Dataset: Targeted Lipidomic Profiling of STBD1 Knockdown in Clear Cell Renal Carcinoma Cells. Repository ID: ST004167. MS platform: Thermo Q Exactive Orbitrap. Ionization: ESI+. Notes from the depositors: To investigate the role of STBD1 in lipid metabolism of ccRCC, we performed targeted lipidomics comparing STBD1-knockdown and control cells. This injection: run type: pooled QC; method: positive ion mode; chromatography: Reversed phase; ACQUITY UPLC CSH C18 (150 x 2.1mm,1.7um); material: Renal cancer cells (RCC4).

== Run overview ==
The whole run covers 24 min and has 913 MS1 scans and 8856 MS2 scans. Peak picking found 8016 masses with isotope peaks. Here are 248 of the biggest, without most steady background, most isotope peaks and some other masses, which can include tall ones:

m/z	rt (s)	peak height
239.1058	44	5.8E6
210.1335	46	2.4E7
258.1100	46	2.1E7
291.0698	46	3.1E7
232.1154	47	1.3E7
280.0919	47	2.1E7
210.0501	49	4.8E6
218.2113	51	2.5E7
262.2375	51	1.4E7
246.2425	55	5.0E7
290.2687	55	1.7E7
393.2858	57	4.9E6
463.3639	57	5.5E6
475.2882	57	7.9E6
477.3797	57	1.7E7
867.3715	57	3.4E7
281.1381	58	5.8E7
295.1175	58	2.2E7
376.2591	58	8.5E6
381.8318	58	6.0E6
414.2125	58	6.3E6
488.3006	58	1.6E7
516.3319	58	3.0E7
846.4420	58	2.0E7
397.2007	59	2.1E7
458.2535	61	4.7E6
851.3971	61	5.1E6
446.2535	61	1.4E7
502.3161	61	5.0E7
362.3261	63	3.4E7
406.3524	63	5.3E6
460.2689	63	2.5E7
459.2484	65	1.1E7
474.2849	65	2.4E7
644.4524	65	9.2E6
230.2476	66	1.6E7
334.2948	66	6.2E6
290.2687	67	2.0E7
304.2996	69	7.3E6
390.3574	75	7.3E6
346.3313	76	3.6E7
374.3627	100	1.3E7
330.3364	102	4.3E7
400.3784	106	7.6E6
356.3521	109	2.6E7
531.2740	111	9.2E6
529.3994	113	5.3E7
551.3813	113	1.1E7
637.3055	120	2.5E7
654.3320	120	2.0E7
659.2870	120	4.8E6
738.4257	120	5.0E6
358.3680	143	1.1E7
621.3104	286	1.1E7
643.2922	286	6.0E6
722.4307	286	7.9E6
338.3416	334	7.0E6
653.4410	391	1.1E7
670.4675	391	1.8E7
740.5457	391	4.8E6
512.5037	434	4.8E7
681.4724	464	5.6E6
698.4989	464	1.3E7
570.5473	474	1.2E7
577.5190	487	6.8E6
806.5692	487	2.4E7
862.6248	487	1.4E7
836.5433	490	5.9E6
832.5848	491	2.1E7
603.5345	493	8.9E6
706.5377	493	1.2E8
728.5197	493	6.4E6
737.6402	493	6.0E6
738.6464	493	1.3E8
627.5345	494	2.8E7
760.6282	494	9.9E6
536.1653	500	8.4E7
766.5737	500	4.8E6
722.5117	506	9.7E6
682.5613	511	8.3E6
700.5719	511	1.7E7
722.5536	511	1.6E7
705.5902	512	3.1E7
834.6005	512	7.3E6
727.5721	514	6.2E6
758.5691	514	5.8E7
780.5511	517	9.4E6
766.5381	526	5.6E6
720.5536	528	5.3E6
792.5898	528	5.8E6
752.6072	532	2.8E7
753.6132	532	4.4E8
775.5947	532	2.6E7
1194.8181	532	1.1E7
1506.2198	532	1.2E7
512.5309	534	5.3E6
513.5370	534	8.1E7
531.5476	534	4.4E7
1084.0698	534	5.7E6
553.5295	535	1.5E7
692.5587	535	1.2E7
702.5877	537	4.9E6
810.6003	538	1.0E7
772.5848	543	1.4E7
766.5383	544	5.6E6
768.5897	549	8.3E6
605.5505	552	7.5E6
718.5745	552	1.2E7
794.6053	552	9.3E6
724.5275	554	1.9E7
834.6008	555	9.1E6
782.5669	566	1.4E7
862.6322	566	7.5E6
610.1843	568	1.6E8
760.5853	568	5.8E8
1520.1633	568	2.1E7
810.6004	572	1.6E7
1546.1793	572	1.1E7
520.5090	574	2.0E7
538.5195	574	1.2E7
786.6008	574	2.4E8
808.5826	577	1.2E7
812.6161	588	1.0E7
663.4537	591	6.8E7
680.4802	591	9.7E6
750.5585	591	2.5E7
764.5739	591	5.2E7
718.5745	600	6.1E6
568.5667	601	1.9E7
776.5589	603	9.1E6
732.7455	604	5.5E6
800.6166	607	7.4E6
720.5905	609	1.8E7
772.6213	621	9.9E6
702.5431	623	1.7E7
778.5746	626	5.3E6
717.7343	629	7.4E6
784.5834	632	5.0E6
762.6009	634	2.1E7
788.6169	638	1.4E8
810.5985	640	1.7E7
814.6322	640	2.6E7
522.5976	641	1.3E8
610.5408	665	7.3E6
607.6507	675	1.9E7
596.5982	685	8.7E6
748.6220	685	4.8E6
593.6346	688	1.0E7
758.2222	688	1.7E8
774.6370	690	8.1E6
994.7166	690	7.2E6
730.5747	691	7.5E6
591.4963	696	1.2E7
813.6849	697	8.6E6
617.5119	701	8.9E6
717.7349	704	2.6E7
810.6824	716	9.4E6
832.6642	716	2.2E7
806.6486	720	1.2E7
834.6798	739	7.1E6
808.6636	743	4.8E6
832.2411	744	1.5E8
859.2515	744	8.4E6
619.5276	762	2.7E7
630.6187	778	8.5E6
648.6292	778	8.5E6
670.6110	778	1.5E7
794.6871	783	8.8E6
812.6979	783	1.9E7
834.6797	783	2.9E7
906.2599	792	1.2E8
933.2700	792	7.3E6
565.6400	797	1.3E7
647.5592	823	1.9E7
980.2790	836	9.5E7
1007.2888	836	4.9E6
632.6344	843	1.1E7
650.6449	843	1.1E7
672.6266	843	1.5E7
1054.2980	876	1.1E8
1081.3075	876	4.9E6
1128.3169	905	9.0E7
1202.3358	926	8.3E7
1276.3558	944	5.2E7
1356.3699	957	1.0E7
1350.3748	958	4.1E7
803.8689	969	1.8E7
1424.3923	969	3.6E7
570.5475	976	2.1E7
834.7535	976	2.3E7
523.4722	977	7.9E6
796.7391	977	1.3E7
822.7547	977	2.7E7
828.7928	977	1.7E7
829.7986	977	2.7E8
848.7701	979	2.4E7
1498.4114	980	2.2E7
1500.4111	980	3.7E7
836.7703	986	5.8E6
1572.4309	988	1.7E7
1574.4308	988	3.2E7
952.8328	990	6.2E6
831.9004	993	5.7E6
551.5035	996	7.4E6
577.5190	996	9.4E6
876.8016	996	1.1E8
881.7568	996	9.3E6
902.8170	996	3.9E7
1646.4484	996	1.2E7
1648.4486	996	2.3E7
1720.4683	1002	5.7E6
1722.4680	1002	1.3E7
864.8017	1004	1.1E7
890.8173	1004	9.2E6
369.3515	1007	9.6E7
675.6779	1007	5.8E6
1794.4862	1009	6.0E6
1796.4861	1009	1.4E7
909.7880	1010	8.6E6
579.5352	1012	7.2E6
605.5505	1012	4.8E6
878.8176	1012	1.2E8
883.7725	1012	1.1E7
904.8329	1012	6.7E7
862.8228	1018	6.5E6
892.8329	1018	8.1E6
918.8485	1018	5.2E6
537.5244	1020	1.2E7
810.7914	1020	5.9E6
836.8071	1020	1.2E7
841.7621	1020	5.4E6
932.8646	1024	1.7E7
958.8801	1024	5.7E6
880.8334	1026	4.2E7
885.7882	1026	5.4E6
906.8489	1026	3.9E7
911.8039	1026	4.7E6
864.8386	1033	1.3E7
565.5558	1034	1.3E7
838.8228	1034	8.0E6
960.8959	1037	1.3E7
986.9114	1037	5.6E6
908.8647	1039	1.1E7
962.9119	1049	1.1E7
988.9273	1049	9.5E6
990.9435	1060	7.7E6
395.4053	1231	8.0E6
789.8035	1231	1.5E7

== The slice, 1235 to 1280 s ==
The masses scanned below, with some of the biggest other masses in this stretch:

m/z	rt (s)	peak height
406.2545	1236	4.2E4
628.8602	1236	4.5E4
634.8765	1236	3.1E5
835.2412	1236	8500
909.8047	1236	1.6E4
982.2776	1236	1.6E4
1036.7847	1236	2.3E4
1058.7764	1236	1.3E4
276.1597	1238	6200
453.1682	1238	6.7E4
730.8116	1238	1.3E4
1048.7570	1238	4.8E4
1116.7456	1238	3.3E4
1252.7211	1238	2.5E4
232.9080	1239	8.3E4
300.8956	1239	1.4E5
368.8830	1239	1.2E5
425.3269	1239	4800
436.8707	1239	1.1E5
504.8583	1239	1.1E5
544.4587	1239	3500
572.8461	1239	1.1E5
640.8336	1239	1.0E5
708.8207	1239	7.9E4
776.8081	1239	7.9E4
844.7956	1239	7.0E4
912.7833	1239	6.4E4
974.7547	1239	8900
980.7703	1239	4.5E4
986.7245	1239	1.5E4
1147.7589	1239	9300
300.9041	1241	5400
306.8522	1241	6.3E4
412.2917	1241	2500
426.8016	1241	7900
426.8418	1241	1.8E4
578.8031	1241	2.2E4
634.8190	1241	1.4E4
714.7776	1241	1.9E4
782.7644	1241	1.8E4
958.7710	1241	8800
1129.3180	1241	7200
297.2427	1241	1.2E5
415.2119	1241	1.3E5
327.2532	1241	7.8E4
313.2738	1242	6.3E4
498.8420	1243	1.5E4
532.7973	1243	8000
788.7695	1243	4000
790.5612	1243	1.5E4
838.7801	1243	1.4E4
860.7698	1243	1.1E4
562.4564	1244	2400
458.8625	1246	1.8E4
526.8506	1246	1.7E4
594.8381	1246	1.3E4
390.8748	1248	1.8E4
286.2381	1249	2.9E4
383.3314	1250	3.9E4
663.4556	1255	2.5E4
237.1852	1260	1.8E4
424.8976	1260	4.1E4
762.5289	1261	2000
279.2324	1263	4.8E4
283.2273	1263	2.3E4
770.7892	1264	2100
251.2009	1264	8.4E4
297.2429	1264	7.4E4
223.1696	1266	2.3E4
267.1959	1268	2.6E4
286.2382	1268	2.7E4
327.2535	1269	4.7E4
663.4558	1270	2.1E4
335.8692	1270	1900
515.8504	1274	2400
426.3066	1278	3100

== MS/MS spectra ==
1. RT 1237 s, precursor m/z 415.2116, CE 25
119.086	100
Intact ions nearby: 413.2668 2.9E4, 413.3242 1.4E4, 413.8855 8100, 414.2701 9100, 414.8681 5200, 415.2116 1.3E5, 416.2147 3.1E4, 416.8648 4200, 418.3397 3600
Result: Composition C24H31O6+; not identified further. (p = 0.96).
Ranked candidates: Schizandrin, COc1cc2c(c(OC)c1OC)-c1c(cc(OC)c(OC)c1OC)CC(C)(O)C(C)C2 as [M+H-H2O]+ 0.47; Dimethyldibenzylidene sorbitol, Cc1ccc(C2OC3COC(c4ccc(C)c(C)c4)OC3C(C(O)CO)O2)cc1C as [M+H]+ 0.06; something else 0.47
Peaks: m/z 119.086 C9H11+

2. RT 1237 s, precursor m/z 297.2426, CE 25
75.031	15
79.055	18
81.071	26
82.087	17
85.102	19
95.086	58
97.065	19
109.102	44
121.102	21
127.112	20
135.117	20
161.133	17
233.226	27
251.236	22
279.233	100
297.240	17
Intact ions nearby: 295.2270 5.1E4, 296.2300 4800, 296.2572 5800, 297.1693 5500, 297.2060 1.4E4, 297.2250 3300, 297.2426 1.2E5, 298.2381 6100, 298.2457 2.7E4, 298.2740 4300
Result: Composition C18H33O3+; not identified further. (p = 1.00).
Peaks: m/z 279.233 C18H31O2+; m/z 161.133 C12H17+; m/z 135.117 C10H15+; m/z 127.112 C8H15O+; m/z 121.102 C9H13+; m/z 109.102 C8H13+; m/z 97.065 C6H9O+; m/z 95.086 C7H11+; m/z 85.102 C6H13+; m/z 81.071 C6H9+; m/z 79.055 C6H7+

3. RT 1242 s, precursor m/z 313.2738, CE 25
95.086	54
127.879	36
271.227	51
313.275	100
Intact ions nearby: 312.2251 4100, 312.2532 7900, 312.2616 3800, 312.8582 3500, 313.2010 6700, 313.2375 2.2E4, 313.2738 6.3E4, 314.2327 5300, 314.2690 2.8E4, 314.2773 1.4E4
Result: Composition C19H37O3+; not identified further. (p = 0.92).
Peaks: m/z 313.275 precursor; m/z 271.227 C16H31O3+; m/z 95.086 C7H11+

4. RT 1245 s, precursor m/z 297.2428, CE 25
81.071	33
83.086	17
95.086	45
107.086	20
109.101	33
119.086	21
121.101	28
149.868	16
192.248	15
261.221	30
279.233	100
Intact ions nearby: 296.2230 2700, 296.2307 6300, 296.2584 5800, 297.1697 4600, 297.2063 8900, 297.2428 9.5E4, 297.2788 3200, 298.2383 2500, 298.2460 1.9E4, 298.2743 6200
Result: Composition C18H33O3+; not identified further. (p = 1.00).
Peaks: m/z 279.233 C18H31O2+; m/z 121.101 C9H13+; m/z 119.086 C9H11+; m/z 109.101 C8H13+; m/z 107.086 C8H11+; m/z 95.086 C7H11+; m/z 83.086 C6H11+; m/z 81.071 C6H9+

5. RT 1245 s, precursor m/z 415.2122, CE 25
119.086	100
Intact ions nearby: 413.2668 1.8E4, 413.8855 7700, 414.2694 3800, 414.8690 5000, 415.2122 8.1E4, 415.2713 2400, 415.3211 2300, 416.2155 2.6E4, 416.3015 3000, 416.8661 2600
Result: Composition C24H31O6+; not identified further. A better scan would help confirm this. (p = 0.94).
Ranked candidates: Schizandrin, COc1cc2c(c(OC)c1OC)-c1c(cc(OC)c(OC)c1OC)CC(C)(O)C(C)C2 as [M+H-H2O]+ 0.38; Dimethyldibenzylidene sorbitol, Cc1ccc(C2OC3COC(c4ccc(C)c(C)c4)OC3C(C(O)CO)O2)cc1C as [M+H]+ 0.05; something else 0.57
Peaks: m/z 119.086 C9H11+

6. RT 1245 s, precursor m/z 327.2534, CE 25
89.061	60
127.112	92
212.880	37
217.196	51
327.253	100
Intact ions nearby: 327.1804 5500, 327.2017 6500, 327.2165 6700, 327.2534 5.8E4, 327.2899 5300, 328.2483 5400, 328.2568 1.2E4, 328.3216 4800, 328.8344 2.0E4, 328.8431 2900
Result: C19H35O4+; most likely C19H34O4 as [M+H]+. No structure assigned. (p = 0.94).
Peaks: m/z 327.253 precursor; m/z 217.196 C16H25+; m/z 127.112 C8H15O+

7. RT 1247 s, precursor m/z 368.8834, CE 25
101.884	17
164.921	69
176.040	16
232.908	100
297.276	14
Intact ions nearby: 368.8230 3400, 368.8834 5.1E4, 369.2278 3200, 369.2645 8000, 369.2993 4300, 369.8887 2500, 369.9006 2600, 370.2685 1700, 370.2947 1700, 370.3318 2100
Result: Likely inorganic or metal-containing ion. (p = 0.65)

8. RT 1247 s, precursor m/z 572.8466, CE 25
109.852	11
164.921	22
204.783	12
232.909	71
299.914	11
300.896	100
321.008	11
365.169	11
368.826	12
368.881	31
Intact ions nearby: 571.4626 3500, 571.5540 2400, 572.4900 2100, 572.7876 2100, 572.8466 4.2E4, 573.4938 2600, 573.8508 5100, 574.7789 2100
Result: Likely inorganic or metal-containing ion. (p = 0.80)

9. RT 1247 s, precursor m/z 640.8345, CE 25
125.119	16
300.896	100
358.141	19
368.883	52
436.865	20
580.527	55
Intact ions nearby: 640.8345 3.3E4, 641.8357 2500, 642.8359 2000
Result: Likely inorganic or metal-containing ion. (p = 0.65)

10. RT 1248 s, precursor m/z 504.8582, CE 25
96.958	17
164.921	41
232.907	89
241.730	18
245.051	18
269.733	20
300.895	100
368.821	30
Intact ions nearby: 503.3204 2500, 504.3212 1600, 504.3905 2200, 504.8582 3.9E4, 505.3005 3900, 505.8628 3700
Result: Likely inorganic or metal-containing ion. (p = 0.80)

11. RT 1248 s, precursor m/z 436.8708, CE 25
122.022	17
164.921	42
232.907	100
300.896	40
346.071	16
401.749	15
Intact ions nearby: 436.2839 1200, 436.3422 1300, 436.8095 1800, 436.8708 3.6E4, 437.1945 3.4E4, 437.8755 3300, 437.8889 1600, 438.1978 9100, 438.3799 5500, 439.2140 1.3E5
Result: Likely inorganic or metal-containing ion. (p = 0.80) The spectrum may be mixed.

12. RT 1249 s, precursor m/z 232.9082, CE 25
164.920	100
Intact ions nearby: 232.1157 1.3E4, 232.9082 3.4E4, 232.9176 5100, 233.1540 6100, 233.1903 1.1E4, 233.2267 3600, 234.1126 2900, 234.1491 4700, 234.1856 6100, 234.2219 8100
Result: Likely inorganic or metal-containing ion. (p = 0.65)

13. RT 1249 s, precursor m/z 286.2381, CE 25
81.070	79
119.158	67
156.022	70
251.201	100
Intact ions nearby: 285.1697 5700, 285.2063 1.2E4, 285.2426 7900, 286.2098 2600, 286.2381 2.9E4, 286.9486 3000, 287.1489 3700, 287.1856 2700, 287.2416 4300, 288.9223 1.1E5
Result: Best ion formula, uncertain: C16H32NO3+. (p = 0.80).
Ranked candidates for C16H28O3 [M+NH4]+: NP45, CC1(C)CCCC2(C)C1CCC(C)(O)C2CC(=O)O 0.10; something else 0.90
Peaks: m/z 251.201 C16H27O2+; m/z 81.070 C6H9+

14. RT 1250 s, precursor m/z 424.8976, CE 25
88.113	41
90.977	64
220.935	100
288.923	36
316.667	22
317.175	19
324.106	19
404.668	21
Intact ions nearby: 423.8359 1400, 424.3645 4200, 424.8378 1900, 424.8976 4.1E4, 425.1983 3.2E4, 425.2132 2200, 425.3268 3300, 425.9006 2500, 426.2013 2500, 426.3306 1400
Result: Likely inorganic or metal-containing ion. A better scan would help confirm this. (p = 0.78)

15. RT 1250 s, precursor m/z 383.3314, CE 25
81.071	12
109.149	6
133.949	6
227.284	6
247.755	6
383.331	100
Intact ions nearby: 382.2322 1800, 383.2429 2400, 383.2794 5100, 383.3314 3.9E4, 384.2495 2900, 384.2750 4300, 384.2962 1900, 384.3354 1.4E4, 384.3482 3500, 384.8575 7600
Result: Best ion formula, uncertain: C27H43O+. A better scan would help confirm this.

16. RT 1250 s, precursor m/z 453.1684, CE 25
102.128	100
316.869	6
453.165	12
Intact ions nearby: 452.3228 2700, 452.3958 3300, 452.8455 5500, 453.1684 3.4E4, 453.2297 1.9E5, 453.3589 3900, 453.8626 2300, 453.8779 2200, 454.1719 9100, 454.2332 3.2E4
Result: Low-mass fragments fit 102.128 C6H16N+. Candidate ion formulas, none certain: C21H29N2O7S+ 0.10. The spectrum may be mixed.

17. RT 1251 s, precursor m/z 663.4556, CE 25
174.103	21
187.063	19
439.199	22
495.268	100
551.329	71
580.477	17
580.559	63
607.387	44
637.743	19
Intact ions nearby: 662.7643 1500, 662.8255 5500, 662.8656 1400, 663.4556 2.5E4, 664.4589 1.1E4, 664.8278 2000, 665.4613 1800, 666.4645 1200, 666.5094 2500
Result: Best ion formula, uncertain: C42H64O4P+. A better scan would help confirm this.

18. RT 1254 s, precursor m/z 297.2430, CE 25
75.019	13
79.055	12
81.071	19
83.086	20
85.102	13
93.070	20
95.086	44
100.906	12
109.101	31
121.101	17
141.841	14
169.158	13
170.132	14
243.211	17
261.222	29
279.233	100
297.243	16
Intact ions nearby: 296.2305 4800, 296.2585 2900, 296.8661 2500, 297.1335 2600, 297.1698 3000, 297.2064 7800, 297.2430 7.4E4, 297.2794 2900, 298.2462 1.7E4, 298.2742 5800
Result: Composition C18H33O3+; not identified further. (p = 1.00).
Peaks: m/z 297.243 precursor; m/z 279.233 C18H31O2+; m/z 261.222 C18H29O+; m/z 243.211 C18H27+; m/z 121.101 C9H13+; m/z 109.101 C8H13+; m/z 95.086 C7H11+; m/z 93.070 C7H9+; m/z 85.102 C6H13+; m/z 83.086 C6H11+; m/z 81.071 C6H9+; m/z 79.055 C6H7+

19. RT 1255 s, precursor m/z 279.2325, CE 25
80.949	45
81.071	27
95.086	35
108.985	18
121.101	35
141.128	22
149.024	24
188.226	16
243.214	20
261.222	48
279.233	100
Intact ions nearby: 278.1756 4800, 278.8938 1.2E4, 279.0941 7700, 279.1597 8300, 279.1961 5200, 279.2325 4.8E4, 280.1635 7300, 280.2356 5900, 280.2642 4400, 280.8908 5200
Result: Composition C18H31O2+; not identified further. (p = 1.00).
Peaks: m/z 279.233 precursor; m/z 261.222 C18H29O+; m/z 141.128 C9H17O+; m/z 121.101 C9H13+; m/z 95.086 C7H11+; m/z 81.071 C6H9+

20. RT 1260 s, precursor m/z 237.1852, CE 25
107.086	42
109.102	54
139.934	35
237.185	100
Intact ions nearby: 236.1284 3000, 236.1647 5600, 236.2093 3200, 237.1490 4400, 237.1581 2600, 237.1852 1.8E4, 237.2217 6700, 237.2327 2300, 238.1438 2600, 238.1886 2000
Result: Composition C15H25O2+; not identified further. (p = 0.92).
Peaks: m/z 237.185 precursor; m/z 109.102 C8H13+; m/z 107.086 C8H11+

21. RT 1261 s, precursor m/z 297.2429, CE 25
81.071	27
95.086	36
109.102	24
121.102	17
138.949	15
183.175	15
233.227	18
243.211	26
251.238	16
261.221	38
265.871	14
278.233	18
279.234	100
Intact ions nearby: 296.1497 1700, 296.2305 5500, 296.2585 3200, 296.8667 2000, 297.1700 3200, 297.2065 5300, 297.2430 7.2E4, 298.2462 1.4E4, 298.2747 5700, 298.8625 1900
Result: Composition C18H33O3+; not identified further. (p = 1.00).
Peaks: m/z 279.234 C18H31O2+; m/z 251.238 C17H31O+; m/z 243.211 C18H27+; m/z 233.227 C17H29+; m/z 183.175 C12H23O+; m/z 121.102 C9H13+; m/z 109.102 C8H13+; m/z 95.086 C7H11+; m/z 81.071 C6H9+

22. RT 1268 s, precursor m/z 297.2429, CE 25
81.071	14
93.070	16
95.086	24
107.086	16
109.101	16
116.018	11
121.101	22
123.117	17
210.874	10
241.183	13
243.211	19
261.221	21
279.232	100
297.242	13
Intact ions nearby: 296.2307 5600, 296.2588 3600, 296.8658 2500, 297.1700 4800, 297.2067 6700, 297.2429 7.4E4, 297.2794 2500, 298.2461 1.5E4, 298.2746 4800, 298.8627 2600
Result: Composition C18H33O3+; not identified further. (p = 1.00).
Peaks: m/z 297.242 precursor; m/z 279.232 C18H31O2+; m/z 243.211 C18H27+; m/z 123.117 C9H15+; m/z 121.101 C9H13+; m/z 109.101 C8H13+; m/z 107.086 C8H11+; m/z 95.086 C7H11+; m/z 93.070 C7H9+; m/z 81.071 C6H9+

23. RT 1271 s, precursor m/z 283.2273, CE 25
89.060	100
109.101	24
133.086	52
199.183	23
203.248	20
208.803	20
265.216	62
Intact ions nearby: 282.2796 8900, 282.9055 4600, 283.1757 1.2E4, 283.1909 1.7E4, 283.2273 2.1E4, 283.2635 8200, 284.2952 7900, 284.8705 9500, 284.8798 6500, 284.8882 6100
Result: Best ion formula, uncertain: C17H31O3+. (p = 0.74) The spectrum may be mixed.
Peaks: m/z 109.101 C8H13+

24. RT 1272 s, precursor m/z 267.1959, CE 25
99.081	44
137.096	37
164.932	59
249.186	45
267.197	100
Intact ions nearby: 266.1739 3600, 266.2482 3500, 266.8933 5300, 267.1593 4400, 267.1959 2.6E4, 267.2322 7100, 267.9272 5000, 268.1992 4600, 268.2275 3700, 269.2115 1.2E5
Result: Best ion formula, uncertain: C16H27O3+. (p = 0.68).
Ranked candidates for C16H26O3 [M+H]+: 5-hexyl-2-(1-hydroxycyclohexyl)furan-3-one, CCCCCCC1=CC(=O)C(C2(O)CCCCC2)O1 0.07; 3,4-Dimethyl-5-propyl-2-furanheptanoic acid, CCCc1oc(CCCCCCC(=O)O)c(C)c1C 0.03; something else 0.90
Peaks: m/z 267.197 precursor; m/z 249.186 C16H25O2+; m/z 137.096 C9H13O+; m/z 99.081 C6H11O+

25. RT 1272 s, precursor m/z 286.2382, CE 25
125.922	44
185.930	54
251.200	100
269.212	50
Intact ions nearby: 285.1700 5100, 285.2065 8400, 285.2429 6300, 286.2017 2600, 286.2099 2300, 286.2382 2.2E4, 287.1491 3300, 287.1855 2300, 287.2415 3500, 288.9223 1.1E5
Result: Best ion formula, uncertain: C16H32NO3+.

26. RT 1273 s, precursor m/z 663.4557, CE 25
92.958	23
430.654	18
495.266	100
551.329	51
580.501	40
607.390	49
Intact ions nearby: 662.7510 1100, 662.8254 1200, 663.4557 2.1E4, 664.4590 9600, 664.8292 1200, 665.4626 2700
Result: Composition C42H64O4P+; not identified further. A better scan would help confirm this.

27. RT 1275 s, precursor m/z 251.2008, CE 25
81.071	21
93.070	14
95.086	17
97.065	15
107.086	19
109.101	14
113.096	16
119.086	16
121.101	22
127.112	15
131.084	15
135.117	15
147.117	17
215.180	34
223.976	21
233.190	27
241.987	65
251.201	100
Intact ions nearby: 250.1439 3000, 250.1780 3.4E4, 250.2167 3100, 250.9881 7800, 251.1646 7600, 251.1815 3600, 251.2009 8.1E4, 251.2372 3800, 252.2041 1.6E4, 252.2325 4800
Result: Composition C16H27O2+; not identified further. (p = 0.91).
Peaks: m/z 251.201 precursor; m/z 215.180 C16H23+; m/z 147.117 C11H15+; m/z 135.117 C10H15+; m/z 127.112 C8H15O+; m/z 121.101 C9H13+; m/z 119.086 C9H11+; m/z 113.096 C7H13O+; m/z 109.101 C8H13+; m/z 107.086 C8H11+; m/z 97.065 C6H9O+; m/z 95.086 C7H11+; m/z 93.070 C7H9+; m/z 81.071 C6H9+

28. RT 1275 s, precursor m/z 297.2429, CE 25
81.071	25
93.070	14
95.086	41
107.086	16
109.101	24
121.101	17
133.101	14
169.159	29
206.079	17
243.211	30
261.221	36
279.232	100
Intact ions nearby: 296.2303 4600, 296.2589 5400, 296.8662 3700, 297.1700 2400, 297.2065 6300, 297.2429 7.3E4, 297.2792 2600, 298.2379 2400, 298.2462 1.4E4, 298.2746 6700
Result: Composition C18H33O3+; not identified further. (p = 1.00).
Peaks: m/z 243.211 C18H27+; m/z 169.159 C11H21O+; m/z 133.101 C10H13+; m/z 121.101 C9H13+; m/z 109.101 C8H13+; m/z 107.086 C8H11+; m/z 95.086 C7H11+; m/z 93.070 C7H9+; m/z 81.071 C6H9+

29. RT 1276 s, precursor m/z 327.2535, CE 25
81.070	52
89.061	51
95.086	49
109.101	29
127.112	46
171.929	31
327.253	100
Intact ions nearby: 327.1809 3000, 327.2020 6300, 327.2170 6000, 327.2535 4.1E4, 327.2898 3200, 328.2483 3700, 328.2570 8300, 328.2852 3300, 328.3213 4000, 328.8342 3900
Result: Composition C19H35O4+; not identified further. (p = 1.00).
Peaks: m/z 327.253 precursor; m/z 127.112 C8H15O+; m/z 109.101 C8H13+; m/z 95.086 C7H11+; m/z 81.070 C6H9+

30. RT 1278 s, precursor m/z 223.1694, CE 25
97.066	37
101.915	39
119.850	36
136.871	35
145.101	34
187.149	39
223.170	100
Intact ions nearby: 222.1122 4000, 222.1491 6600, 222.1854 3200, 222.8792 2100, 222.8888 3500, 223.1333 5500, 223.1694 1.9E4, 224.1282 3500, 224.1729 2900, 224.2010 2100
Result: Composition C14H23O2+; not identified further. A better scan would help confirm this. The spectrum may be mixed.

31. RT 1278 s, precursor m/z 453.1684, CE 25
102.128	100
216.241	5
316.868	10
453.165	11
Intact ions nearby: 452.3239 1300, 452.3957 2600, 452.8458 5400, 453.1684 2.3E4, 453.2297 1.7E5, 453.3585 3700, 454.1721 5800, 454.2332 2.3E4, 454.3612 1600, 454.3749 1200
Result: Best ion formula, uncertain: C24H30KO6+. This ion alone may not settle the call. Much of the strong signal is not assigned to this ion. The spectrum may be mixed.

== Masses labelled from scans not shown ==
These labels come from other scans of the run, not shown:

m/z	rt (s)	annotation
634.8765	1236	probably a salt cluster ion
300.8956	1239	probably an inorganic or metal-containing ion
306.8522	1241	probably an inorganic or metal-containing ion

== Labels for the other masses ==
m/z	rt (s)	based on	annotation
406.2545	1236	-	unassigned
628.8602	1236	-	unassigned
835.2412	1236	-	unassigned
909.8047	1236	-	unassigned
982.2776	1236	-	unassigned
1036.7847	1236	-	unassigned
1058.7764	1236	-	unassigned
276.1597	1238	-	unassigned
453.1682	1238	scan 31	tentatively C24H30KO6+ (the spectrum may be mixed)
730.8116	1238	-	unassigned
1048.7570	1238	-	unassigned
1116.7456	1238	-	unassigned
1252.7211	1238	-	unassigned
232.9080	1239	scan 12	probably an inorganic or metal-containing ion
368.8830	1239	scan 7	probably an inorganic or metal-containing ion
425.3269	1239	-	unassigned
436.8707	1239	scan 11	probably an inorganic or metal-containing ion
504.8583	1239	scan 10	probably an inorganic or metal-containing ion
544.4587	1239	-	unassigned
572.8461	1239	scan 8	probably an inorganic or metal-containing ion
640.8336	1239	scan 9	probably an inorganic or metal-containing ion
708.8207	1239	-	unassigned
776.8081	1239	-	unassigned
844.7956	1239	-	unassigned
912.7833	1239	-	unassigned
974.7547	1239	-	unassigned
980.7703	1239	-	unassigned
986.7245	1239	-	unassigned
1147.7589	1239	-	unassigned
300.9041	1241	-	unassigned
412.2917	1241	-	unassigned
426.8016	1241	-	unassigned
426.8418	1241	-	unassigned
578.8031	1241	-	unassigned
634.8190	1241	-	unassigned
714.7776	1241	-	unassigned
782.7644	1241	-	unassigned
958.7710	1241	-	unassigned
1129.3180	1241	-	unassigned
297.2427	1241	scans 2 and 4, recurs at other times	C18H33O3+ (perhaps background, or a peak's tail)
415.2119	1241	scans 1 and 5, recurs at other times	C24H31O6+ (perhaps background, or a peak's tail)
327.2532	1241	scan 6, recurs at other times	probably C19H34O4 [M+H]+ (perhaps background, or a peak's tail)
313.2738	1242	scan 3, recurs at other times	C19H37O3+ (perhaps background, or a peak's tail)
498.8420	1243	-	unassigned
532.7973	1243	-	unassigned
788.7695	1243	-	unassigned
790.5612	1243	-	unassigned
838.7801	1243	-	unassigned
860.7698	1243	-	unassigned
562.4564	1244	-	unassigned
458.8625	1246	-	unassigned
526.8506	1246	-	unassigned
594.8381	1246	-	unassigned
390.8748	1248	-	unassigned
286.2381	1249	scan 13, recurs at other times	tentatively C16H32NO3+ (perhaps background, or a peak's tail)
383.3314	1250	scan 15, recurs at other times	tentatively C27H43O+ (perhaps background, or a peak's tail)
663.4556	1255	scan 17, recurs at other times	tentatively C42H64O4P+ (perhaps background, or a peak's tail)
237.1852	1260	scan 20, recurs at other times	C15H25O2+ (perhaps background, or a peak's tail)
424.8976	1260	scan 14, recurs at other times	probably an inorganic or metal-containing ion (perhaps background, or a peak's tail)
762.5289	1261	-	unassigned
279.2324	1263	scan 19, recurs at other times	C18H31O2+ (perhaps background, or a peak's tail)
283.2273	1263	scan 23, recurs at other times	tentatively C17H31O3+ (the spectrum may be mixed) (perhaps background, or a peak's tail)
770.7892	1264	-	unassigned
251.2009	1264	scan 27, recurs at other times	C16H27O2+ (perhaps background, or a peak's tail)
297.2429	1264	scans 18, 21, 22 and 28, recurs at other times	C18H33O3+ (perhaps background, or a peak's tail)
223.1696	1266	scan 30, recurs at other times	probably C14H23O2+ (the spectrum may be mixed) (perhaps background, or a peak's tail)
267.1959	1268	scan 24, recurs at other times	tentatively C16H27O3+ (perhaps background, or a peak's tail)
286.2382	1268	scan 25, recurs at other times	tentatively C16H32NO3+ (perhaps background, or a peak's tail)
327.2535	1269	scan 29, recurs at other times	C19H35O4+ (perhaps background, or a peak's tail)
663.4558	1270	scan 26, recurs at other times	probably C42H64O4P+ (perhaps background, or a peak's tail)
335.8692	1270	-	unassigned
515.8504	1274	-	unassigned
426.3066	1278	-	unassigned